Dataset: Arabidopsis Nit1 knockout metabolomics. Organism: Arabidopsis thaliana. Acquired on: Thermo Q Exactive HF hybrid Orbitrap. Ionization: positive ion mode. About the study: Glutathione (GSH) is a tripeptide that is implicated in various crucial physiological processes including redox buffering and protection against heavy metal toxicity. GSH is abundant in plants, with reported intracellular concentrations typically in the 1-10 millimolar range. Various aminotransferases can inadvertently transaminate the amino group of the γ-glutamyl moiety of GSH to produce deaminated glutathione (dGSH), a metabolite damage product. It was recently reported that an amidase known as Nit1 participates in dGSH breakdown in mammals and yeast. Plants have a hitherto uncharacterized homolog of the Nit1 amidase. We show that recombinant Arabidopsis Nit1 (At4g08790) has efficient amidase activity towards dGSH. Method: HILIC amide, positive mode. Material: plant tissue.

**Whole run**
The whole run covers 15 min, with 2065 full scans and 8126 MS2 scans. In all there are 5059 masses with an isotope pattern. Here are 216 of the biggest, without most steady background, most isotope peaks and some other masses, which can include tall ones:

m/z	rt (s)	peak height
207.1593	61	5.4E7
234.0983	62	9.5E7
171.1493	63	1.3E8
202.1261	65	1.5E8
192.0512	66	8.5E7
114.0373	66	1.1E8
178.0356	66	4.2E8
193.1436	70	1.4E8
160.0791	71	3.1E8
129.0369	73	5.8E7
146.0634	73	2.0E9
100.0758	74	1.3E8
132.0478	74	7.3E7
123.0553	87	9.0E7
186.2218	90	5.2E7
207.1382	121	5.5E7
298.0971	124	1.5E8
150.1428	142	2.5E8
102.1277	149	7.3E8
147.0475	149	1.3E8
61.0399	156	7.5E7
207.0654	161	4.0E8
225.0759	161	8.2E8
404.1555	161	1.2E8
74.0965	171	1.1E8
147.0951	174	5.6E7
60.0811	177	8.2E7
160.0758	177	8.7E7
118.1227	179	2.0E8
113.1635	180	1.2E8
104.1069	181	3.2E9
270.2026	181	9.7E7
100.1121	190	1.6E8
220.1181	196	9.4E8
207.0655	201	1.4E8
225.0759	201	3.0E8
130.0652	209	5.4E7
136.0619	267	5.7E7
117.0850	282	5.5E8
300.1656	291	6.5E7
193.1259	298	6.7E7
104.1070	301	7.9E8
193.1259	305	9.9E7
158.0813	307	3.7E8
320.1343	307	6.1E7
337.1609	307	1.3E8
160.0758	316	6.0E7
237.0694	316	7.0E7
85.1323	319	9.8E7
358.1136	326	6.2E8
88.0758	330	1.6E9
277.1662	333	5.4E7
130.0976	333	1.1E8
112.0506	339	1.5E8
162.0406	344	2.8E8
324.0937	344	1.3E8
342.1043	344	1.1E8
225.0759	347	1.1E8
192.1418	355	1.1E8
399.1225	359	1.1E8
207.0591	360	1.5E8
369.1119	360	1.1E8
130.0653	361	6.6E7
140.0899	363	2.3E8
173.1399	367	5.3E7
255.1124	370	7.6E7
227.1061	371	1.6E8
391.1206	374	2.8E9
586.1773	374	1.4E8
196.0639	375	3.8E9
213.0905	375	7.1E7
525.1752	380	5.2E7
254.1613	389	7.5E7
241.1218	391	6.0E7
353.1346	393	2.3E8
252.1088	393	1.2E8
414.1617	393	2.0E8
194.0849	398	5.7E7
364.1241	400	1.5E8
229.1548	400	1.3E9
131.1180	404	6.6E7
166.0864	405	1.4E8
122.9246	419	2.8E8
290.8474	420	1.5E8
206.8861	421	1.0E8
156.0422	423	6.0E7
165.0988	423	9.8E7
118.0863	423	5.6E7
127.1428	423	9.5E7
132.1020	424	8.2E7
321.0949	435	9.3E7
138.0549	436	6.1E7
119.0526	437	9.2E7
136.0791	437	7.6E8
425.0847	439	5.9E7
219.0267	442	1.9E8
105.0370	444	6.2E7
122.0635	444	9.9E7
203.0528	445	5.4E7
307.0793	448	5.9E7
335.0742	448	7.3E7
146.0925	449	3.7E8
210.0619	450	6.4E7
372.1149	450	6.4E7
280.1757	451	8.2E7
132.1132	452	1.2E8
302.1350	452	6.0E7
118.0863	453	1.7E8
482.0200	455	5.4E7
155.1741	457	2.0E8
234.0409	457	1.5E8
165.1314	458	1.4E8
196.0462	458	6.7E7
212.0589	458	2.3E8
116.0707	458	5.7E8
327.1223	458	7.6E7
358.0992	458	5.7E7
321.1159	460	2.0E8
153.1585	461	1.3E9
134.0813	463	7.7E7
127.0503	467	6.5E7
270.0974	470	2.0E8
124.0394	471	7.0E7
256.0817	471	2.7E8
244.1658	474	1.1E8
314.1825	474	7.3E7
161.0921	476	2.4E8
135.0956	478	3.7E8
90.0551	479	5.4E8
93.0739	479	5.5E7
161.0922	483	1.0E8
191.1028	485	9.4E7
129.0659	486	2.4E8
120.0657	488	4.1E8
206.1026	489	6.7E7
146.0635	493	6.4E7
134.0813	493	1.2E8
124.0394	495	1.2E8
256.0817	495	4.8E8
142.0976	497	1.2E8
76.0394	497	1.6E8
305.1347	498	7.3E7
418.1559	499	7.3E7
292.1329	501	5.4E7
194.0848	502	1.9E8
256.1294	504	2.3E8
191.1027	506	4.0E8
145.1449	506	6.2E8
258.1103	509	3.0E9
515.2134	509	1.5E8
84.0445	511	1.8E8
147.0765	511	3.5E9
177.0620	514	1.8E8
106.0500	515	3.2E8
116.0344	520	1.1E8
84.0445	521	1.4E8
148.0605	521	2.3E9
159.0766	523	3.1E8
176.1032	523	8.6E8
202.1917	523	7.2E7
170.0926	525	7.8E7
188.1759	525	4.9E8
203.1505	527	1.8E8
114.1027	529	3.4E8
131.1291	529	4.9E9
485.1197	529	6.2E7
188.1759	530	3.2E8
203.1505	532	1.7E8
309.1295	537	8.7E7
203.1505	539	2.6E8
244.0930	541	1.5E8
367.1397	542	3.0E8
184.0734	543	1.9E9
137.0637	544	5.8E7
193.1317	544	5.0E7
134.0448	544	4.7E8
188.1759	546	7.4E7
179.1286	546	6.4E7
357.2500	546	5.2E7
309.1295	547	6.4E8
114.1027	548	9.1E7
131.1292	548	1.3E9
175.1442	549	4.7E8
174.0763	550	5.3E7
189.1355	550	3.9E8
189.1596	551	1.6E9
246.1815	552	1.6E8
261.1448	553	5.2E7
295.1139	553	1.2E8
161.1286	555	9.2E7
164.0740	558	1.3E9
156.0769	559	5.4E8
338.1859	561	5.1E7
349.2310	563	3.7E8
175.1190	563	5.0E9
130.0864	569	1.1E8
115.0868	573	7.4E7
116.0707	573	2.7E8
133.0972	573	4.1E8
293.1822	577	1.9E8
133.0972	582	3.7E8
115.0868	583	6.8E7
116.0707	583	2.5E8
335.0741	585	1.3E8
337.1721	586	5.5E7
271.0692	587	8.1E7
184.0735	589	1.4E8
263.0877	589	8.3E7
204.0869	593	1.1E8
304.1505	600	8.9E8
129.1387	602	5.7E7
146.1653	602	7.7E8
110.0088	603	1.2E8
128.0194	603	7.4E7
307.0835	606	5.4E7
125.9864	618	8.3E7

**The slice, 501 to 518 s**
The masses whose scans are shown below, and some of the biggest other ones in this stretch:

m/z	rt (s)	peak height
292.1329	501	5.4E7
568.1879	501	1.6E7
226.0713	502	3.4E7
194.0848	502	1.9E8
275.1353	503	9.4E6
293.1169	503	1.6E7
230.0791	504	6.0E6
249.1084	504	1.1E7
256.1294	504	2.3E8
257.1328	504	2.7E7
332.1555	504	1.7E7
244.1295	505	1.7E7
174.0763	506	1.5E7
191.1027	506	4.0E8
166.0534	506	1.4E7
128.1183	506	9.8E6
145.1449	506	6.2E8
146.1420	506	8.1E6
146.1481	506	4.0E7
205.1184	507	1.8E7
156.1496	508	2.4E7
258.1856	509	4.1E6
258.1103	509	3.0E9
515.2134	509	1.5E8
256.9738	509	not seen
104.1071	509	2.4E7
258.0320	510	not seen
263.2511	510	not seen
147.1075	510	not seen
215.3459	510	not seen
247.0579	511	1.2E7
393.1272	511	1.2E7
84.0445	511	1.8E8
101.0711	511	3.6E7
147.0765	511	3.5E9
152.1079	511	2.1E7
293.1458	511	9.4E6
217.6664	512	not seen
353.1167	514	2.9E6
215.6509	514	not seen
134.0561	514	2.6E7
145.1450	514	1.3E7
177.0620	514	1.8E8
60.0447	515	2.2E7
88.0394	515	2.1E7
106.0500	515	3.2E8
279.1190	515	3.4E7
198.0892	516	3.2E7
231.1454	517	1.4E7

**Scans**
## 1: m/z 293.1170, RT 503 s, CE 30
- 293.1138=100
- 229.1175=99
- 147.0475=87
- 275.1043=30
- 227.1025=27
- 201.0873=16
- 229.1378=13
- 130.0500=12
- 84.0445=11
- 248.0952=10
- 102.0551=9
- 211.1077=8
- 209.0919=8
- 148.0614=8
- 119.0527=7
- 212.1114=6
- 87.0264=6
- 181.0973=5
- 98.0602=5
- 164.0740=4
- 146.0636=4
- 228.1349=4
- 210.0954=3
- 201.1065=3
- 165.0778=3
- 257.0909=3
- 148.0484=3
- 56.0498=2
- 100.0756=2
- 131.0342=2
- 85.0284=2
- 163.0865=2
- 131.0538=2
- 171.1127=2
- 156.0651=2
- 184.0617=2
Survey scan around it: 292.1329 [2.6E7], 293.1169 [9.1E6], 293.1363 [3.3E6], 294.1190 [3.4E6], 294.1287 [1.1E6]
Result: Losses from the precursor: CH3NO to 248.0952. By mass alone: 130.0500 C5H8NO3+, 102.0551 C4H8NO2+, 84.0445 C4H6NO+.

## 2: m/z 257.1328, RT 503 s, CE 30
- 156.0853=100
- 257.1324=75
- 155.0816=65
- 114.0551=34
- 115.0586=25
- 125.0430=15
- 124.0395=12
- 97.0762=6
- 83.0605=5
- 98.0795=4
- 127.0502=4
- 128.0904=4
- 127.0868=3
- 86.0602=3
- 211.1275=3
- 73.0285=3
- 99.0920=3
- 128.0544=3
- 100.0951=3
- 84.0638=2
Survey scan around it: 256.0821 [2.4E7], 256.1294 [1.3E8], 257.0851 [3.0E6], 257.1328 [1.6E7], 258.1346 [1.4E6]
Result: Ion formula C11H18N3O4+; adduct and structure open. Class: Carboxylic acids and derivatives. What was isolated is the M+1 isotope of that ion.

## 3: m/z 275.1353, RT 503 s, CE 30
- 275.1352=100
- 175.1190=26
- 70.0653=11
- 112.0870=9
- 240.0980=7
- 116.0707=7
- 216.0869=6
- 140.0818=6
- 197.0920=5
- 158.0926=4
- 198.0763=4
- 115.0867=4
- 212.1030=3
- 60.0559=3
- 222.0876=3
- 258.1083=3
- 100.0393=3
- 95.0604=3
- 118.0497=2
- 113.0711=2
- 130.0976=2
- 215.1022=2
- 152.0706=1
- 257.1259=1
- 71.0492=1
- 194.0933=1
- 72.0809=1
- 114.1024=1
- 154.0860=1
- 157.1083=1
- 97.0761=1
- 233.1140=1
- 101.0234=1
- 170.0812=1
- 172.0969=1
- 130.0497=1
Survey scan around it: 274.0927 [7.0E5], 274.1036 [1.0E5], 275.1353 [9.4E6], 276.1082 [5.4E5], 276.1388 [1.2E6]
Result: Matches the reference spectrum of 5-carbamimidamido-2-(3-carboxypropanoylamino)pentanoic acid. Formula C10H18N4O5, ion [M+H]+, structure N=C(N)NCCCC(NC(=O)CCC(=O)O)C(=O)O. Class: Organic acids and derivatives / Carboxylic acids and derivatives.
Peaks: 275.1352: precursor; 258.1083: C10H16N3O5+ (loss of NH3); 240.0980: C10H14N3O4+ (loss of H2O + NH3); 222.0876: C10H12N3O3+ (loss of 2 H2O + NH3); 216.0869: C9H14NO5+ from *CCCC(NC(=O)CCC(=O)O)C(=O)O; 215.1022: C9H15N2O4+ (loss of CH4N2O); 212.1030: C9H14N3O3+ (loss of CH5NO2); 198.0763: C9H12NO4+ (loss of CH7N3O); 197.0920: C9H13N2O3+ (loss of CH6N2O2); 175.1190: C6H15N4O2+ from *NC(CCCNC(=N)N)C(=O)O; 158.0926: C6H12N3O2+ from *C(CCCNC(=N)N)C(=O)O; 140.0818: C6H10N3O+ (loss of C4H9NO4); 116.0707: C5H10NO2+ (loss of C5H9N3O3); 112.0870: C5H10N3+ (loss of C5H9NO5); 95.0604: C5H7N2+ (loss of C5H12N2O5); 70.0653: C4H8N+

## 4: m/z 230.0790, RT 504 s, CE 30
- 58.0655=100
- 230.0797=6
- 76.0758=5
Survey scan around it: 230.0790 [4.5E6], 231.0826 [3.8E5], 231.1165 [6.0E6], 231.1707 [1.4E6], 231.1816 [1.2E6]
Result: Candidate ion formulas, none certain: C6H17NO6P+, score 0.72; C11H13NNaO3+, score 0.20. Top candidate: [M+H]+ of C6H16NO6P. Assuming C6H17NO6P+: assigned ions: 76.0758 C3H10NO+, 58.0655 C3H8N+.

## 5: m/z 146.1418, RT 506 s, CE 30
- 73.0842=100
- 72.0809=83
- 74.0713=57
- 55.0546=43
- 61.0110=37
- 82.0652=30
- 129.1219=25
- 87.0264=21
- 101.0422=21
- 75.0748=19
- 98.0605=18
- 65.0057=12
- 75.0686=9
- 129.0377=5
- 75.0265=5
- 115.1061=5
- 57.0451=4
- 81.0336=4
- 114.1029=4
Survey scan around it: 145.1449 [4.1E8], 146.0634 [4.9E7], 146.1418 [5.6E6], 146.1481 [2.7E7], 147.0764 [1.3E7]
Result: By mass alone: 74.0713 C2H8N3+, 72.0809 C4H10N+. The spectrum may be mixed.

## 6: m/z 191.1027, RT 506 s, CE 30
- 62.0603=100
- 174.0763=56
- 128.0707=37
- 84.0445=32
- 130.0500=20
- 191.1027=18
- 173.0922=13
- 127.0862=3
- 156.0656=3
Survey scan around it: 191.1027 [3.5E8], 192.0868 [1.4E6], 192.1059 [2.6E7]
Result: Tentatively n5-(2-hydroxyethyl)-l-glutamine, NC(CCC(=O)NCCO)C(=O)O (C7H14N2O4, [M+H]+). Class: Carboxylic acids and derivatives.
Candidates for C7H14N2O4 [M+H]+, with the chance of each: 65% n5-(2-hydroxyethyl)-l-glutamine, NC(CCC(=O)NCCO)C(=O)O; 12% 2-amino-5-(2-aminoethoxy)-5-oxopentanoic acid, NCCOC(=O)CCC(N)C(=O)O; 23% other
Peaks: 191.1027: precursor; 174.0763: C7H12NO4+ (loss of NH3); 173.0922: C7H13N2O3+ (loss of H2O); 130.0500: C5H8NO3+ (loss of C2H7NO); 128.0707: C6H10NO2+ (loss of CH5NO2); 84.0445: C4H6NO+ (loss of C3H9NO3); 62.0603: C2H8NO+ (loss of C5H7NO3)

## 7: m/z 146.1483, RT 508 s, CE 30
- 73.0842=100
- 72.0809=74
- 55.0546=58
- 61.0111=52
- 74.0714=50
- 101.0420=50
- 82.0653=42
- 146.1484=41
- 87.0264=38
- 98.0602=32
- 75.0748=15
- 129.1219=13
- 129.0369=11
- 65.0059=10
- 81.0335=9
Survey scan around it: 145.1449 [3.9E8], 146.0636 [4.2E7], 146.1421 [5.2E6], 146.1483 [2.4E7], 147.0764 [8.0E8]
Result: Ion formula C6H17N4+; adduct and structure open. What was isolated is the M+1 isotope of that ion. The spectrum may be mixed.

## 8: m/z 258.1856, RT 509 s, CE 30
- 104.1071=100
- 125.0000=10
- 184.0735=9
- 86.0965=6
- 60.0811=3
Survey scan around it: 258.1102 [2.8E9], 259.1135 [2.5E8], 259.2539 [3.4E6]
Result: Candidate ion formulas, none certain: C17H24NO+, score 0.87. Assuming C17H24NO+: assigned product ions: 104.1071 C5H14NO+, 86.0965 C5H12N+. The spectrum may be mixed.

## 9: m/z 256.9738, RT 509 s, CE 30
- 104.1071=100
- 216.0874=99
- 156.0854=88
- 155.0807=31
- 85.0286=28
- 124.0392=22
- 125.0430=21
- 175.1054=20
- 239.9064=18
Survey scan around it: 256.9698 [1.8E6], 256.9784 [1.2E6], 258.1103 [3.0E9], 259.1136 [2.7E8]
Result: Unassigned.

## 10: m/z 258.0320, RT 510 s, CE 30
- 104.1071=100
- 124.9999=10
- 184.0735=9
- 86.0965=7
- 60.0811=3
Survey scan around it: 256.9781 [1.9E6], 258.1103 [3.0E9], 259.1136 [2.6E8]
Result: Unassigned. The spectrum may be mixed.

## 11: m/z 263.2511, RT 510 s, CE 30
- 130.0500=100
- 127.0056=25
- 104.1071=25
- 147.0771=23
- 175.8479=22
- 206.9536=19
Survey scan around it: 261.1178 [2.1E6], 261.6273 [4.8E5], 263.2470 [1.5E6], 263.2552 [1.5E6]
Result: No confident match or formula.

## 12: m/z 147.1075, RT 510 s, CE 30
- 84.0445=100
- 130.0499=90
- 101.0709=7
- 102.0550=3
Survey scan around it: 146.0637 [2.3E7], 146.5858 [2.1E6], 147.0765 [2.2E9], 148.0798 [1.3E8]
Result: No confident match or formula. The spectrum may be mixed.

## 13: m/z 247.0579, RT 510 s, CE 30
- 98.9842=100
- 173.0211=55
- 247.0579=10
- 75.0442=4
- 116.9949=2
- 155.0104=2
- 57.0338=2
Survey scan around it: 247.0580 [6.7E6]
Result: [M+H]+ of C6H15O8P, probably glycero-3-phospho-(1'-glycerol), O=P(O)(OCC(O)CO)OCC(O)CO.
Candidates for C6H15O8P [M+H]+, with the chance of each: 72% glycero-3-phospho-(1'-glycerol), O=P(O)(OCC(O)CO)OCC(O)CO; 4% O=P(O)(OCC(O)CO)OC(CO)CO; 24% other
Peaks: 247.0579: precursor; 173.0211: C3H10O6P+ (loss of C3H6O2); 98.9842: H4O4P+ (loss of C6H12O4); 75.0442: C3H7O2+ (loss of C3H9O6P)

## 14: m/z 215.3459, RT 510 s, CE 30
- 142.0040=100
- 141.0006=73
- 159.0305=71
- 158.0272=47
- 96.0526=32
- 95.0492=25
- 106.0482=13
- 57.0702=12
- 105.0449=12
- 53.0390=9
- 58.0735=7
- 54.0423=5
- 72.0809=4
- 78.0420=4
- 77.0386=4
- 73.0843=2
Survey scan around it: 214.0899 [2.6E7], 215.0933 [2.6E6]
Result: No confident match or formula.

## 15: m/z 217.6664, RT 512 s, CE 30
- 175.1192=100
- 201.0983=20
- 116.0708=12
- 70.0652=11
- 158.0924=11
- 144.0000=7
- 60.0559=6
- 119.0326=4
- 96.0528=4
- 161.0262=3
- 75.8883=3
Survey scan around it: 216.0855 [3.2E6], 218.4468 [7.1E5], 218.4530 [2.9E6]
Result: Unassigned.

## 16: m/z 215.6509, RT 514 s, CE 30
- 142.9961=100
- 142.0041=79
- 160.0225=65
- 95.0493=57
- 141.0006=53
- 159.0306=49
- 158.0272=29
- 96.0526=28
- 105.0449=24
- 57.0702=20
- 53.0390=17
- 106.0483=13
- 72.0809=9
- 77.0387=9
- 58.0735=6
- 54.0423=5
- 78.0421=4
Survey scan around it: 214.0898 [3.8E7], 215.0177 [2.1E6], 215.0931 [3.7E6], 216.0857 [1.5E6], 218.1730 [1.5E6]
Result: Not annotated.

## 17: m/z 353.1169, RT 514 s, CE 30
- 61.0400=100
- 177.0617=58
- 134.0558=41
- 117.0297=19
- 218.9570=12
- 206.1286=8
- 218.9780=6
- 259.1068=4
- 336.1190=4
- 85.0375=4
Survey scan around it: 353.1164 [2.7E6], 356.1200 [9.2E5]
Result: Ion formula C8H17N8O8+; adduct and structure open. Class: Carboxylic acids and derivatives.
Peaks: 177.0617: C4H9N4O4+ (loss of C4H8N4O4); 134.0558: C3H8N3O3+; 117.0297: C3H5N2O3+

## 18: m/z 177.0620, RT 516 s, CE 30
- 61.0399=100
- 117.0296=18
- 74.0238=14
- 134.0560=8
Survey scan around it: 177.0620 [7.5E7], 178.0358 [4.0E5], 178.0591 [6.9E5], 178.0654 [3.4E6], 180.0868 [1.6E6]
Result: Ion formula C4H9N4O4+; adduct and structure open. Class: Carboxylic acids and derivatives.
Peaks: 134.0560: C3H8N3O3+ (loss of HNCO); 117.0296: C3H5N2O3+ (loss of CH4N2O); 74.0238: C2H4NO2+ (loss of C2H5N3O2)

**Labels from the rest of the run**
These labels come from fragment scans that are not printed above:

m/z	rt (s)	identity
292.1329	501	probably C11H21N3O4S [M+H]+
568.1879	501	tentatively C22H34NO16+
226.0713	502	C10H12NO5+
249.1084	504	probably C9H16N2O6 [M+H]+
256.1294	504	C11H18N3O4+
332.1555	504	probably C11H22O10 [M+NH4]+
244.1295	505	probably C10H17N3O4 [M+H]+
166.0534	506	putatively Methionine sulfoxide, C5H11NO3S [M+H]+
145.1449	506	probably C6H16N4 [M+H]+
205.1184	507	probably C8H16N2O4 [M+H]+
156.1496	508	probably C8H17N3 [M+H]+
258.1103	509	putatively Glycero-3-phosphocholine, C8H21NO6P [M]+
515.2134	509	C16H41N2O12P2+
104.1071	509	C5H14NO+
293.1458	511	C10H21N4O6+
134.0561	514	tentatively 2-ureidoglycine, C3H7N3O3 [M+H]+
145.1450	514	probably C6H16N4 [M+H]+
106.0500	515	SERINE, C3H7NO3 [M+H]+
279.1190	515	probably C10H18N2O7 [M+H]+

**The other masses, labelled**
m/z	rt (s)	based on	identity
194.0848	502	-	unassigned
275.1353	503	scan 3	putatively 5-carbamimidamido-2-(3-carboxypropanoylamino)pentanoic acid, C10H18N4O5 [M+H]+
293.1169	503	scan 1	unassigned
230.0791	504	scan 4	unassigned
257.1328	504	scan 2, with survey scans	probably an isotope peak of 256.1294
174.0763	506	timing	probably [M+H-NH3]+ of the molecule that gives 191.1027 (tentatively n5-(2-hydroxyethyl)-l-glutamine)
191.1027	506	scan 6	tentatively n5-(2-hydroxyethyl)-l-glutamine, C7H14N2O4 [M+H]+
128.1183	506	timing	probably [M+H-NH3]+ of the molecule that gives 145.1449 (C6H16N4)
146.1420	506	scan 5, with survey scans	probably an isotope peak of 145.1449
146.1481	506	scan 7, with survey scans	probably an isotope peak of 145.1449
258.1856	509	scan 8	unassigned
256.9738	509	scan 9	unassigned
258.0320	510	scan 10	unassigned
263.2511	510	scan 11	unassigned
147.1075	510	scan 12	unassigned
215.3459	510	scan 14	unassigned
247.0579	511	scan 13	likely glycero-3-phospho-(1'-glycerol), C6H15O8P [M+H]+
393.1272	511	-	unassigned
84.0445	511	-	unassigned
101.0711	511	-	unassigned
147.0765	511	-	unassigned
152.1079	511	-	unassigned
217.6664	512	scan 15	unassigned
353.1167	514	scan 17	C8H17N8O8+
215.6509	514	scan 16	unassigned
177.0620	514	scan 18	C4H9N4O4+
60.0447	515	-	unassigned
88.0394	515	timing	probably [M+H-H2O]+ of the molecule that gives 106.0500 (SERINE)
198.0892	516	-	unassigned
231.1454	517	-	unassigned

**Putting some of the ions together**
- At 506 s, 2 masses probably come from one molecule, tentatively n5-(2-hydroxyethyl)-l-glutamine (C7H14N2O4): 191.1027 [M+H]+ and 174.0763 [M+H-NH3]+.
- At 506 s, 2 masses probably come from one molecule, C6H16N4: 145.1449 [M+H]+ and 128.1183 [M+H-NH3]+.
- At 515 s, 2 masses probably come from one molecule, SERINE (C3H7NO3): 106.0500 [M+H]+ and 88.0394 [M+H-H2O]+.